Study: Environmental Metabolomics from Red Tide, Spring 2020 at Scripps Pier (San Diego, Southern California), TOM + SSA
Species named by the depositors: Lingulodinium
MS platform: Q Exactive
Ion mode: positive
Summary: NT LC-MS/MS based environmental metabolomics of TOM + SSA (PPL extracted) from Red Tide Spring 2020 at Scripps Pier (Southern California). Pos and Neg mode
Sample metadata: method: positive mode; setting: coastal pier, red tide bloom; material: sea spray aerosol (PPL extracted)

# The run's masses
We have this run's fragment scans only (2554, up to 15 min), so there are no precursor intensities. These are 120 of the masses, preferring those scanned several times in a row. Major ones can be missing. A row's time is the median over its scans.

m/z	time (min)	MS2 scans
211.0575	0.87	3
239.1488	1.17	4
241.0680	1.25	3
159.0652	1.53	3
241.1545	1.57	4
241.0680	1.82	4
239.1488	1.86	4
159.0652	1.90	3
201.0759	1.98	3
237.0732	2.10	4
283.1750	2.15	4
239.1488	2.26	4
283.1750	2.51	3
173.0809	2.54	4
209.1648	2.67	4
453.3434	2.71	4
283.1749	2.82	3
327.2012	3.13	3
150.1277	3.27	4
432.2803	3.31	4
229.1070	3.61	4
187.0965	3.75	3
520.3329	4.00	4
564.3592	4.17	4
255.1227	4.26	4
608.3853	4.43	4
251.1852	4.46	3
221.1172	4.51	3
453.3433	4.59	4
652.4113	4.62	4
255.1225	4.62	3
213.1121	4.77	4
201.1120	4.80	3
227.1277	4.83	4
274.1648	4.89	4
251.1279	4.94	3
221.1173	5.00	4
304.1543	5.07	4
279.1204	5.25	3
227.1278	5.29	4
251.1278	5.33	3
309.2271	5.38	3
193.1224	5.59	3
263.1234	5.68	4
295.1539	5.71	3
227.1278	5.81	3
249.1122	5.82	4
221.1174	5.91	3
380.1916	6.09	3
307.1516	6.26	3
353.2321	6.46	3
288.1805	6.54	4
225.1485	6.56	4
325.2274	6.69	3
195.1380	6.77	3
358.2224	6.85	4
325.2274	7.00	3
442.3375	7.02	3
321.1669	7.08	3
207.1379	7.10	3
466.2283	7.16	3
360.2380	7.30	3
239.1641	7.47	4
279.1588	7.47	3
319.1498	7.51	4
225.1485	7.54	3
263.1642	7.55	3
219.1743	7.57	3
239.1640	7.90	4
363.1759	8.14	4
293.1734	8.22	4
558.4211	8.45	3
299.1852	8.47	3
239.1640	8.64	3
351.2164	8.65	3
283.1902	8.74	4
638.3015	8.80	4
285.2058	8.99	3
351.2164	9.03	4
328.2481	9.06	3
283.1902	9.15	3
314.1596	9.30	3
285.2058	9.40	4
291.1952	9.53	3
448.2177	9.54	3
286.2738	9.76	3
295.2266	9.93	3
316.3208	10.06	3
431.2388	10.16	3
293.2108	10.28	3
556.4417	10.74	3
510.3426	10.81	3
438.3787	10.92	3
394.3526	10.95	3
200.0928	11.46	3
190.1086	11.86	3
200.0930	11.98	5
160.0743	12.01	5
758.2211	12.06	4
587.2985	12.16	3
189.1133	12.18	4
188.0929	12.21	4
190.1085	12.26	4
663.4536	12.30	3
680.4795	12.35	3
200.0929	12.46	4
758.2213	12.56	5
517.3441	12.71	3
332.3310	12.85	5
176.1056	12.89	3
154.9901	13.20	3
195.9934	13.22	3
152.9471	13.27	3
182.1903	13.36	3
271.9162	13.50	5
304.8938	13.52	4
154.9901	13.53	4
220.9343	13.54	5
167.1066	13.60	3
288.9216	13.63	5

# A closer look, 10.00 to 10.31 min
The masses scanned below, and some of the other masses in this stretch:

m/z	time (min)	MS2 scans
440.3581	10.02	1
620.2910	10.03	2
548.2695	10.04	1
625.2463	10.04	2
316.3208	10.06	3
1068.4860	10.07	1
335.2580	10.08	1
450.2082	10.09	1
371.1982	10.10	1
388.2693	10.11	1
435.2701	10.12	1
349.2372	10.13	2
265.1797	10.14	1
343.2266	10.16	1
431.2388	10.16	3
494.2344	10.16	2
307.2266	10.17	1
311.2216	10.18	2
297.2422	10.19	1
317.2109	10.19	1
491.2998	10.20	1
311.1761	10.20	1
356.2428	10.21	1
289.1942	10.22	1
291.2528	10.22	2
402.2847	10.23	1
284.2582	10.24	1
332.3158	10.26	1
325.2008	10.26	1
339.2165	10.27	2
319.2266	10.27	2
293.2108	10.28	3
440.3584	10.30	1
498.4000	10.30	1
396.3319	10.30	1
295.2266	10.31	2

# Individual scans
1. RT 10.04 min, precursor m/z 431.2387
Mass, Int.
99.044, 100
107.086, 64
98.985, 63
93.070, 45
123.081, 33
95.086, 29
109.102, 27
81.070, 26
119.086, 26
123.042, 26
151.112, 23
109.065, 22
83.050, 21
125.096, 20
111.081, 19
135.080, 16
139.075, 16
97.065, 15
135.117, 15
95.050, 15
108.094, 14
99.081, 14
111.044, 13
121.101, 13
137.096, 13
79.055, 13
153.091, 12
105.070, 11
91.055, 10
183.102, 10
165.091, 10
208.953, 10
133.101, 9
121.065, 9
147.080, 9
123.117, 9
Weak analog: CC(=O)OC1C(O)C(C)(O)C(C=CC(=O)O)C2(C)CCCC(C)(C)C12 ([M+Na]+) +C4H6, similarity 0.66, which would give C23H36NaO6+. By mass alone: 151.112 C10H15O+, 137.096 C9H13O+, 135.117 C10H15+, 125.096 C8H13O+, 123.117 C9H15+, 121.065 C8H9O+, 119.086 C9H11+, 111.081 C7H11O+, 111.044 C6H7O2+, 109.102 C8H13+, 109.065 C7H9O+, 107.086 C8H11+, 105.070 C8H9+, 99.081 C6H11O+, 99.044 C5H7O2+, 97.065 C6H9O+, 95.086 C7H11+, 95.050 C6H7O+, 93.070 C7H9+, 91.055 C7H7+, 83.050 C5H7O+, 81.070 C6H9+, 79.055 C6H7+.

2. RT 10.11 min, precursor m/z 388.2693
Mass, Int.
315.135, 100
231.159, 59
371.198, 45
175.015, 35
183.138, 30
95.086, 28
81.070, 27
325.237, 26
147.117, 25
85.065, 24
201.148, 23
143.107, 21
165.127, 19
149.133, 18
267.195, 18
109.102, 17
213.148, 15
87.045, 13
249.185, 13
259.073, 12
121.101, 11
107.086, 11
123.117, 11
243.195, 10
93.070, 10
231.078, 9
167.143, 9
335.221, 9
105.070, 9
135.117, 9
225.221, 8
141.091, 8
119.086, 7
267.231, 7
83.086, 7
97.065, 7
C20H38NO6+; most likely C20H34O6 as [M+NH4]+. No structure assigned. Confidence 0.77.
Fragment ions: 81.070: C6H9+; 83.086: C6H11+; 85.065: C5H9O+; 87.045: C4H7O2+; 93.070: C7H9+; 95.086: C7H11+; 97.065: C6H9O+; 105.070: C8H9+; 107.086: C8H11+; 109.102: C8H13+; 119.086: C9H11+; 123.117: C9H15+; 135.117: C10H15+; 141.091: C8H13O2+; 143.107: C8H15O2+; 147.117: C11H15+; 149.133: C11H17+; 165.127: C11H17O+; 167.143: C11H19O+; 183.138: C11H19O2+; 201.148: C11H21O3+ (loss of C9H17NO3); 213.148: C12H21O3+ (loss of C8H17NO3); 225.221: C15H29O+ (loss of C5H9NO5); 231.159: C12H23O4+ (loss of C8H15NO2); 243.195: C14H27O3+ (loss of C6H11NO3); 267.195: C16H27O3+ (loss of C4H11NO3); 267.231: C17H31O2+ (loss of C3H7NO4); 325.237: C19H33O4+ (loss of CH5NO2); 335.221: C20H31O4+ (loss of 2 H2O + NH3)

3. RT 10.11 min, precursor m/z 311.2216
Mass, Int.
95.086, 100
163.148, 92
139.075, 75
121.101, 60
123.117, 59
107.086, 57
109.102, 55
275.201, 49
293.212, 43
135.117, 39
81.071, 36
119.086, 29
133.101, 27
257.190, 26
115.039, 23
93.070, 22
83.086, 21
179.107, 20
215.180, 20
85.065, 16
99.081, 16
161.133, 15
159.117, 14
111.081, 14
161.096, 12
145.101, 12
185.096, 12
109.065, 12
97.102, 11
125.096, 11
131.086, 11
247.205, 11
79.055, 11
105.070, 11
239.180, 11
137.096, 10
Composition C18H31O4+; not identified further. Confidence 1.00.
Fragment ions: 79.055: C6H7+; 81.071: C6H9+; 83.086: C6H11+; 85.065: C5H9O+; 93.070: C7H9+; 95.086: C7H11+; 97.102: C7H13+; 99.081: C6H11O+; 105.070: C8H9+; 107.086: C8H11+; 109.065: C7H9O+; 109.102: C8H13+; 111.081: C7H11O+; 115.039: C5H7O3+ (loss of C13H24O); 119.086: C9H11+ (loss of C9H20O4); 123.117: C9H15+ (loss of C9H16O4); 125.096: C8H13O+ (loss of C10H18O3); 131.086: C10H11+; 135.117: C10H15+ (loss of C8H16O4); 137.096: C9H13O+ (loss of C9H18O3); 139.075: C8H11O2+ (loss of C10H20O2); 145.101: C11H13+; 159.117: C12H15+; 161.096: C11H13O+; 161.133: C12H17+ (loss of C6H14O4); 163.148: C12H19+ (loss of C6H12O4); 179.107: C11H15O2+ (loss of C7H16O2); 215.180: C16H23+; 239.180: C18H23+; 247.205: C17H27O+ (loss of CH2O2 + H2O); 257.190: C18H25O+ (loss of 3 H2O); 275.201: C18H27O2+ (loss of 2 H2O); 293.212: C18H29O3+ (loss of H2O)

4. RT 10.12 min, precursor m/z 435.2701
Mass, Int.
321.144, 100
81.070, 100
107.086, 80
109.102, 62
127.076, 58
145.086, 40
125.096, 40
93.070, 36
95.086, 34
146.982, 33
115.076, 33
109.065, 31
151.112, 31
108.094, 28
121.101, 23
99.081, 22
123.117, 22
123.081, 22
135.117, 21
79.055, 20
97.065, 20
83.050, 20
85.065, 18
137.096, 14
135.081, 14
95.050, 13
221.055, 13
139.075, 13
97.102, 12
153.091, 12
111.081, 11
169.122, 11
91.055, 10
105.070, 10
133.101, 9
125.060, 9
Formula candidates: C20H39N2O8+, score 0.59. If C20H39N2O8+: assigned product ions: 169.122 C10H17O2+, 153.091 C9H13O2+, 151.112 C10H15O+, 145.086 C7H13O3+, 139.075 C8H11O2+, 137.096 C9H13O+, 135.117 C10H15+, 127.076 C7H11O2+, 125.096 C8H13O+, 125.060 C7H9O2+, 123.117 C9H15+, 115.076 C6H11O2+, 111.081 C7H11O+, 109.102 C8H13+, 109.065 C7H9O+, 107.086 C8H11+, 105.070 C8H9+, 99.081 C6H11O+, 97.102 C7H13+, 97.065 C6H9O+, 95.086 C7H11+, 95.050 C6H7O+, 93.070 C7H9+, 91.055 C7H7+, 85.065 C5H9O+, 83.050 C5H7O+, 81.070 C6H9+, 79.055 C6H7+.

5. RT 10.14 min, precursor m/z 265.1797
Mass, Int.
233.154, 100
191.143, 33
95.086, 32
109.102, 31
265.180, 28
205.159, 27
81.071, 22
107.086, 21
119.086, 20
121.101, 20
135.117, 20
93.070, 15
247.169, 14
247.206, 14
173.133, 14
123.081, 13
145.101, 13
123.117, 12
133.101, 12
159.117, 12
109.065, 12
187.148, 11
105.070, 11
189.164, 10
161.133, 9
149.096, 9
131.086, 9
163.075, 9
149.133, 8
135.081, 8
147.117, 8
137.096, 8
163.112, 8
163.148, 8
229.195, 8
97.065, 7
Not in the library, but it fragments like 3a-hydroxy-3,5a,9-trimethyl-2H,3H,3aH,4H,5H,5aH,6H,7H,8H,9bH-naphtho[1,2-b]furan-2-one (CC1=C2C3OC(=O)C(C)C3(O)CCC2(C)CCC1) offset by +14.0157 = +CH2. That gives C16H24O3 ([M+H]+). The scaffold is a hypothesis.
Fragment ions: 81.071: C6H9+ (loss of C10H16O3); 93.070: C7H9+ (loss of C9H16O3); 95.086: C7H11+ (loss of C9H14O3); 105.070: C8H9+ (loss of C8H16O3); 107.086: C8H11+ (loss of C8H14O3); 109.065: C7H9O+ (loss of C9H16O2); 109.102: C8H13+ (loss of C8H12O3); 119.086: C9H11+ (loss of C7H14O3); 123.117: C9H15+ (loss of C7H10O3); 131.086: C10H11+ (loss of C6H14O3); 135.117: C10H15+ (loss of C6H10O3); 137.096: C9H13O+ (loss of C7H12O2); 145.101: C11H13+ (loss of C5H12O3); 147.117: C11H15+ (loss of C5H10O3); 149.133: C11H17+ (loss of C5H8O3); 159.117: C12H15+ (loss of C4H10O3); 161.133: C12H17+ (loss of C4H8O3); 163.112: C11H15O+ (loss of C5H10O2); 163.148: C12H19+ (loss of C4H6O3); 173.133: C13H17+ (loss of C3H8O3); 187.148: C14H19+ (loss of C2H6O3); 191.143: C13H19O+ (loss of C3H6O2); 205.159: C14H21O+ (loss of C2H4O2); 233.154: C15H21O2+ (loss of CH4O); 247.169: C16H23O2+ (loss of H2O); 265.180: precursor

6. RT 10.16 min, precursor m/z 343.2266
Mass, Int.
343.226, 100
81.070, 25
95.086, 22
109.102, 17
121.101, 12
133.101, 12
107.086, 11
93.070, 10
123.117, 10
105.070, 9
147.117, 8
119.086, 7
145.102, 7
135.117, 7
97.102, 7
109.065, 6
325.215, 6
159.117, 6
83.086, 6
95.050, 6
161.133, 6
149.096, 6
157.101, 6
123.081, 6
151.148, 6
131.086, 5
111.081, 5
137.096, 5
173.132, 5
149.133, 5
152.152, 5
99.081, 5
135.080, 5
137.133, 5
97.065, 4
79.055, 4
Composition C22H31O3+; not identified further. Confidence 1.00.
Fragment ions: 79.055: C6H7+; 81.070: C6H9+; 83.086: C6H11+; 93.070: C7H9+; 95.050: C6H7O+; 95.086: C7H11+; 97.065: C6H9O+; 97.102: C7H13+; 99.081: C6H11O+; 105.070: C8H9+; 107.086: C8H11+; 109.065: C7H9O+; 109.102: C8H13+; 111.081: C7H11O+; 119.086: C9H11+; 123.117: C9H15+; 131.086: C10H11+; 135.117: C10H15+; 137.096: C9H13O+; 137.133: C10H17+; 145.102: C11H13+ (loss of C11H18O3); 147.117: C11H15+ (loss of C11H16O3); 149.133: C11H17+ (loss of C11H14O3); 151.148: C11H19+ (loss of C11H12O3); 157.101: C12H13+ (loss of C10H18O3); 159.117: C12H15+ (loss of C10H16O3); 161.133: C12H17+ (loss of C10H14O3); 173.132: C13H17+ (loss of C9H14O3); 343.226: precursor

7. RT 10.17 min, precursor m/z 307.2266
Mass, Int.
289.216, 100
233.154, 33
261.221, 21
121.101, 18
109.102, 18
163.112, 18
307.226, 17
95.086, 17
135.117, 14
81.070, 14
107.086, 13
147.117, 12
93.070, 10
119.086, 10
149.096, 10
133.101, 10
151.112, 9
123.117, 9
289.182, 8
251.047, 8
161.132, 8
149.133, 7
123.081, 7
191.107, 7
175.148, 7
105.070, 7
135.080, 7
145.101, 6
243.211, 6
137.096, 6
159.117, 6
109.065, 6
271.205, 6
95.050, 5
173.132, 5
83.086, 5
Composition C19H31O3+; not identified further. Confidence 1.00.
Fragment ions: 81.070: C6H9+; 83.086: C6H11+; 93.070: C7H9+; 95.050: C6H7O+; 95.086: C7H11+; 105.070: C8H9+; 107.086: C8H11+; 109.065: C7H9O+ (loss of C12H22O2); 109.102: C8H13+ (loss of C11H18O3); 119.086: C9H11+ (loss of C10H20O3); 123.117: C9H15+ (loss of C10H16O3); 135.117: C10H15+ (loss of C9H16O3); 137.096: C9H13O+ (loss of C10H18O2); 145.101: C11H13+ (loss of C8H18O3); 147.117: C11H15+ (loss of C8H16O3); 149.133: C11H17+ (loss of C8H14O3); 151.112: C10H15O+ (loss of C9H16O2); 159.117: C12H15+ (loss of C7H16O3); 161.132: C12H17+ (loss of C7H14O3); 163.112: C11H15O+ (loss of C8H16O2); 173.132: C13H17+ (loss of C6H14O3); 175.148: C13H19+ (loss of C6H12O3); 191.107: C12H15O2+ (loss of C7H16O); 233.154: C15H21O2+ (loss of C4H10O); 243.211: C18H27+ (loss of CH2O2 + H2O); 261.221: C18H29O+ (loss of CH2O2); 271.205: C19H27O+ (loss of 2 H2O); 289.216: C19H29O2+ (loss of H2O); 307.226: precursor

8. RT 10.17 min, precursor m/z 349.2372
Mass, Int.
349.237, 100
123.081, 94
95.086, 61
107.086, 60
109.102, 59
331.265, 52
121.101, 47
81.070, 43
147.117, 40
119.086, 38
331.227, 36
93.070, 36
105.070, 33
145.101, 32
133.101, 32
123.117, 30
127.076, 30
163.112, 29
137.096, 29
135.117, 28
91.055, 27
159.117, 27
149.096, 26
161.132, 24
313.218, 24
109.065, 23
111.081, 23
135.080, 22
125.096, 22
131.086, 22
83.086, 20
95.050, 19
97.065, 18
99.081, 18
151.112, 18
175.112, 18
Composition C21H33O4+; not identified further. Confidence 0.99.
Fragment ions: 81.070: C6H9+; 83.086: C6H11+; 91.055: C7H7+; 93.070: C7H9+; 95.050: C6H7O+; 95.086: C7H11+; 97.065: C6H9O+; 99.081: C6H11O+; 105.070: C8H9+; 107.086: C8H11+; 109.065: C7H9O+; 109.102: C8H13+; 111.081: C7H11O+; 119.086: C9H11+; 123.117: C9H15+; 125.096: C8H13O+; 127.076: C7H11O2+; 131.086: C10H11+; 135.117: C10H15+; 137.096: C9H13O+; 145.101: C11H13+; 147.117: C11H15+; 151.112: C10H15O+ (loss of C11H18O3); 159.117: C12H15+ (loss of C9H18O4); 161.132: C12H17+ (loss of C9H16O4); 163.112: C11H15O+ (loss of C10H18O3); 175.112: C12H15O+ (loss of C9H18O3); 313.218: C21H29O2+ (loss of 2 H2O); 331.227: C21H31O3+ (loss of H2O); 349.237: precursor

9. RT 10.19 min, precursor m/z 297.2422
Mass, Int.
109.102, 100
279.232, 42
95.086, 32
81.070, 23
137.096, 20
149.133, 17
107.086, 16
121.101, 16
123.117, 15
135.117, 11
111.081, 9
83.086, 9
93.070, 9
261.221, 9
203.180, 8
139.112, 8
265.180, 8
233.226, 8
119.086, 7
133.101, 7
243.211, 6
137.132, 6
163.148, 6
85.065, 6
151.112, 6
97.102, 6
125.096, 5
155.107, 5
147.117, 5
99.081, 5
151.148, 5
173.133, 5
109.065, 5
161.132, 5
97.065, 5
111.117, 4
Composition C18H33O3+; not identified further. A better scan would help confirm this. Confidence 0.98.
Fragment ions: 81.070: C6H9+; 83.086: C6H11+; 85.065: C5H9O+; 93.070: C7H9+; 95.086: C7H11+; 97.065: C6H9O+; 97.102: C7H13+; 99.081: C6H11O+ (loss of C12H22O2); 107.086: C8H11+ (loss of C10H22O3); 109.065: C7H9O+ (loss of C11H24O2); 109.102: C8H13+ (loss of C10H20O3); 111.081: C7H11O+ (loss of C11H22O2); 111.117: C8H15+ (loss of C10H18O3); 119.086: C9H11+; 123.117: C9H15+ (loss of C9H18O3); 125.096: C8H13O+ (loss of C10H20O2); 135.117: C10H15+ (loss of C8H18O3); 137.096: C9H13O+ (loss of C9H20O2); 137.132: C10H17+ (loss of C8H16O3); 139.112: C9H15O+ (loss of C9H18O2); 147.117: C11H15+; 149.133: C11H17+ (loss of C7H16O3); 151.112: C10H15O+ (loss of C8H18O2); 151.148: C11H19+ (loss of C7H14O3); 155.107: C9H15O2+ (loss of C9H18O); 161.132: C12H17+; 163.148: C12H19+ (loss of C6H14O3); 203.180: C15H23+; 233.226: C17H29+ (loss of CH2O2 + H2O); 243.211: C18H27+ (loss of 3 H2O); 261.221: C18H29O+ (loss of 2 H2O); 279.232: C18H31O2+ (loss of H2O)

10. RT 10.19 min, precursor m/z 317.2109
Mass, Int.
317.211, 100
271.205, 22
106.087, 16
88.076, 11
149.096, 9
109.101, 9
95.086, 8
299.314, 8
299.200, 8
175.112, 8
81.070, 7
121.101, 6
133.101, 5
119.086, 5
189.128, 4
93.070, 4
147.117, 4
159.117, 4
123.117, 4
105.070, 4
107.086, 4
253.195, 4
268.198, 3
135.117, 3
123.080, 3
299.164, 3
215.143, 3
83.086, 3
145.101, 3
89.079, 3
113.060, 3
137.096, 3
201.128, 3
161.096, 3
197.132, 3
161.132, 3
C20H29O3+; most likely C20H28O3 as [M+H]+. No structure assigned. Confidence 0.84.
Fragment ions: 81.070: C6H9+; 83.086: C6H11+; 93.070: C7H9+; 95.086: C7H11+; 105.070: C8H9+; 107.086: C8H11+; 109.101: C8H13+; 113.060: C6H9O2+; 119.086: C9H11+ (loss of C11H18O3); 123.117: C9H15+ (loss of C11H14O3); 135.117: C10H15+ (loss of C10H14O3); 137.096: C9H13O+ (loss of C11H16O2); 145.101: C11H13+ (loss of C9H16O3); 147.117: C11H15+ (loss of C9H14O3); 159.117: C12H15+ (loss of C8H14O3); 161.096: C11H13O+ (loss of C9H16O2); 161.132: C12H17+ (loss of C8H12O3); 175.112: C12H15O+ (loss of C8H14O2); 189.128: C13H17O+ (loss of C7H12O2); 197.132: C15H17+ (loss of C5H12O3); 201.128: C14H17O+ (loss of C6H12O2); 215.143: C15H19O+ (loss of C5H10O2); 253.195: C19H25+ (loss of CH2O2 + H2O); 271.205: C19H27O+ (loss of CH2O2); 299.200: C20H27O2+ (loss of H2O); 317.211: precursor
Chance of each structure for C20H28O3 [M+H]+: 7% Spongia-13(16),14-dien-19-oic acid, CC1(C(=O)O)CCCC2(C)C1CCC1(C)c3cocc3CCC12; 6% 12-hydroxy-kaura-9(11),16-dien-18-oic acid, C=C1CC23CCC4C(C)(C(=O)O)CCCC4(C)C2=CC(O)C1C3; 3% C=CC1(C)CC2CCC3C(C)(C(=O)O)CCCC3(C)C2=CC1=O; 84% not listed

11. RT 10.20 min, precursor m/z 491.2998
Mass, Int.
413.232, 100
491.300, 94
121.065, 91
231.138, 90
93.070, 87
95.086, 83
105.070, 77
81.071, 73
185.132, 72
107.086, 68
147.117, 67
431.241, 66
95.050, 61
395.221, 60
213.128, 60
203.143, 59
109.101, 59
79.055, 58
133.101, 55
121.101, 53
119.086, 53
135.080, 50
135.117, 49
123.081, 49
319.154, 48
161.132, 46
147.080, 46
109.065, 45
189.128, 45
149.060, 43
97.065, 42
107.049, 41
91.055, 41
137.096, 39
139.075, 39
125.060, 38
C28H43O7+; most likely C28H42O7 as [M+H]+. No structure assigned. Confidence 0.79.
Fragment ions: 79.055: C6H7+; 81.071: C6H9+; 91.055: C7H7+; 93.070: C7H9+; 95.050: C6H7O+; 95.086: C7H11+; 97.065: C6H9O+; 105.070: C8H9+; 107.049: C7H7O+; 107.086: C8H11+; 109.065: C7H9O+; 109.101: C8H13+; 119.086: C9H11+; 121.065: C8H9O+; 125.060: C7H9O2+; 135.117: C10H15+; 137.096: C9H13O+; 139.075: C8H11O2+; 147.080: C10H11O+; 147.117: C11H15+; 149.060: C9H9O2+; 161.132: C12H17+; 185.132: C14H17+; 189.128: C13H17O+; 203.143: C14H19O+; 213.128: C15H17O+; 231.138: C15H19O2+; 319.154: C18H23O5+ (loss of C10H20O2); 395.221: C25H31O4+; 413.232: C25H33O5+; 491.300: precursor
Chance of each structure for C28H42O7 [M+H]+: 18% Hemibrevetoxin B, C=CC=CCCC1OC2CCC3(C)OC4C(O)CC(CC(=C)C=O)OC4CC3OC2CCC1(C)O; 82% not listed

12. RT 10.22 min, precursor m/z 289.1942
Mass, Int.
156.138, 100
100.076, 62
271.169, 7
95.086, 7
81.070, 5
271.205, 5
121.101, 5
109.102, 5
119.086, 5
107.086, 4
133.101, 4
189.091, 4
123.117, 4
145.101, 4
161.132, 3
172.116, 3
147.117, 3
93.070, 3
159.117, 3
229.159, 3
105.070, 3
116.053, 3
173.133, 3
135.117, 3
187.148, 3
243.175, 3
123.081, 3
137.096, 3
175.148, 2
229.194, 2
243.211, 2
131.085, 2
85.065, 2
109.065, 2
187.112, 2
Formula candidates: C14H29N2O2S+, score 0.48. By mass alone: 156.138 C9H18NO+, 100.076 C5H10NO+, 95.086 C7H11+, 81.070 C6H9+.

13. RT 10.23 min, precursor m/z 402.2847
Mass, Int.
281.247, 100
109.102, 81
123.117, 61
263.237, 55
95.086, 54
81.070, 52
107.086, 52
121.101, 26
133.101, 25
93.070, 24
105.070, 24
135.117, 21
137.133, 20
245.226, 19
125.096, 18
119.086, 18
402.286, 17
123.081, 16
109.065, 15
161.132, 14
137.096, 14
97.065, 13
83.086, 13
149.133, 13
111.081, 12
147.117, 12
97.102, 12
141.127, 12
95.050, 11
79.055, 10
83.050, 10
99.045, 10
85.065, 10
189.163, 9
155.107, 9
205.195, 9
Tentative composition C21H40NO6+. Confidence 0.65.
Fragment ions: 79.055: C6H7+; 81.070: C6H9+; 83.050: C5H7O+; 83.086: C6H11+; 85.065: C5H9O+; 93.070: C7H9+; 95.050: C6H7O+; 95.086: C7H11+; 97.065: C6H9O+; 97.102: C7H13+; 99.045: C5H7O2+; 105.070: C8H9+; 107.086: C8H11+; 109.065: C7H9O+; 109.102: C8H13+; 111.081: C7H11O+; 119.086: C9H11+; 123.117: C9H15+; 125.096: C8H13O+; 135.117: C10H15+; 137.096: C9H13O+; 137.133: C10H17+; 141.127: C9H17O+; 147.117: C11H15+; 149.133: C11H17+; 155.107: C9H15O2+; 161.132: C12H17+; 189.163: C14H21+; 205.195: C15H25+ (loss of C6H15NO6); 245.226: C18H29+; 263.237: C18H31O+ (loss of C3H9NO5); 281.247: C18H33O2+ (loss of C3H7NO4); 402.286: precursor

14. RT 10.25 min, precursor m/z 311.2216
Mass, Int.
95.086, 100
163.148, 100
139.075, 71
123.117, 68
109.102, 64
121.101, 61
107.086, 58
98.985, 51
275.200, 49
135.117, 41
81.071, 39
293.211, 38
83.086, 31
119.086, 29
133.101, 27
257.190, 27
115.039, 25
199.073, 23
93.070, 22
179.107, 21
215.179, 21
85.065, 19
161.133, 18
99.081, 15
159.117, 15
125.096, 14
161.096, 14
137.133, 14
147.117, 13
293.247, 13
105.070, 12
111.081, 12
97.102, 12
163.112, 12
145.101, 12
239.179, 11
Composition C18H31O4+; not identified further. Confidence 1.00.
Fragment ions: 81.071: C6H9+; 83.086: C6H11+; 85.065: C5H9O+; 93.070: C7H9+; 95.086: C7H11+; 97.102: C7H13+; 99.081: C6H11O+; 105.070: C8H9+; 107.086: C8H11+; 109.102: C8H13+; 111.081: C7H11O+; 115.039: C5H7O3+ (loss of C13H24O); 119.086: C9H11+ (loss of C9H20O4); 123.117: C9H15+ (loss of C9H16O4); 125.096: C8H13O+ (loss of C10H18O3); 135.117: C10H15+ (loss of C8H16O4); 137.133: C10H17+ (loss of C8H14O4); 139.075: C8H11O2+ (loss of C10H20O2); 145.101: C11H13+; 147.117: C11H15+ (loss of C7H16O4); 159.117: C12H15+; 161.096: C11H13O+; 161.133: C12H17+ (loss of C6H14O4); 163.112: C11H15O+ (loss of C7H16O3); 163.148: C12H19+ (loss of C6H12O4); 179.107: C11H15O2+ (loss of C7H16O2); 215.179: C16H23+; 239.179: C18H23+; 257.190: C18H25O+ (loss of 3 H2O); 275.200: C18H27O2+ (loss of 2 H2O); 293.211: C18H29O3+ (loss of H2O)

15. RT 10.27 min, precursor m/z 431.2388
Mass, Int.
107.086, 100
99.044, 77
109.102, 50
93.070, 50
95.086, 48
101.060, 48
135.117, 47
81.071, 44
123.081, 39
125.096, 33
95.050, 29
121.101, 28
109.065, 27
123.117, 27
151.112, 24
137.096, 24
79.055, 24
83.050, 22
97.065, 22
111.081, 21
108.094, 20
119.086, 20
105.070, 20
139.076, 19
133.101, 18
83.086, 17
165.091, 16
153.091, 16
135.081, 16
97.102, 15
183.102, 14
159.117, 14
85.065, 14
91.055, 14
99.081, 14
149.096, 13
Formula C23H36O6 ([M+Na]+), rings plus double bonds: 6. No structure assigned.
Fragment ions: 79.055: C6H7+; 81.071: C6H9+; 83.050: C5H7O+; 83.086: C6H11+; 85.065: C5H9O+; 91.055: C7H7+; 93.070: C7H9+; 95.050: C6H7O+; 95.086: C7H11+; 97.065: C6H9O+; 97.102: C7H13+; 99.044: C5H7O2+; 99.081: C6H11O+; 101.060: C5H9O2+; 105.070: C8H9+; 107.086: C8H11+; 109.065: C7H9O+; 109.102: C8H13+; 111.081: C7H11O+; 119.086: C9H11+; 123.117: C9H15+; 125.096: C8H13O+; 135.117: C10H15+; 137.096: C9H13O+; 139.076: C8H11O2+; 151.112: C10H15O+; 153.091: C9H13O2+; 159.117: C12H15+; 165.091: C10H13O2+; 183.102: C10H15O3+

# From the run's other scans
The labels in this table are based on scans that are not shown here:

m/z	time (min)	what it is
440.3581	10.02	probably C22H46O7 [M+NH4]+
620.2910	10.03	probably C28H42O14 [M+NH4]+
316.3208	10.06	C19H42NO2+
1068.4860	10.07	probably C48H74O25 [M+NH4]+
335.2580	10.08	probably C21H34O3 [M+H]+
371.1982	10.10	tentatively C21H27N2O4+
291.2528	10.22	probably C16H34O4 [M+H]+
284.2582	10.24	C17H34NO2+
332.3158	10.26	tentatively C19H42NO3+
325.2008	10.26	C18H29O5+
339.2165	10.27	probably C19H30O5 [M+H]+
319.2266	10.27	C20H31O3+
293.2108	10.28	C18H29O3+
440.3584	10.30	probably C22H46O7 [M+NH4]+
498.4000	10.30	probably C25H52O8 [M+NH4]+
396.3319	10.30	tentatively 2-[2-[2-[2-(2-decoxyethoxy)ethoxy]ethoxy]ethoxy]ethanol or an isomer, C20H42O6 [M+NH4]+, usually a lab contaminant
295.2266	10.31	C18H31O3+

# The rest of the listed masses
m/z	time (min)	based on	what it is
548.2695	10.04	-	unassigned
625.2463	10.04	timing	probably [M+Na]+ of the molecule that gives 620.2910 (C28H42O14)
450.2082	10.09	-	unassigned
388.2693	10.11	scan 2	probably C20H34O6 [M+NH4]+
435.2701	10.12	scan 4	unassigned
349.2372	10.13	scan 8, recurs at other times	C21H33O4+ (perhaps background, or a peak's tail)
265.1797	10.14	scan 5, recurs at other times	probably C16H24O3 [M+H]+ (perhaps background, or a peak's tail)
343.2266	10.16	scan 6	C22H31O3+
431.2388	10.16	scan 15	probably C23H36O6 [M+Na]+
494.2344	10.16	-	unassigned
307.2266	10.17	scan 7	C19H31O3+
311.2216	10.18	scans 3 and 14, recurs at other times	C18H31O4+ (perhaps background, or a peak's tail)
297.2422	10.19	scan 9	probably C18H33O3+
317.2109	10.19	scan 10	probably C20H28O3 [M+H]+
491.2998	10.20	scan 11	probably C28H42O7 [M+H]+
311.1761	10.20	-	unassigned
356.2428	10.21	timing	probably [M+NH4]+ of the molecule that gives 339.2165 (C19H30O5)
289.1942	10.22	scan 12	unassigned
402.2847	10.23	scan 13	tentatively C21H40NO6+

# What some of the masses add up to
- At 10.03 min, 2 masses probably come from one molecule, C28H42O14: 620.2910 [M+NH4]+ and 625.2463 [M+Na]+.
- At 10.27 min, 2 masses probably come from one molecule, C19H30O5: 339.2165 [M+H]+ and 356.2428 [M+NH4]+.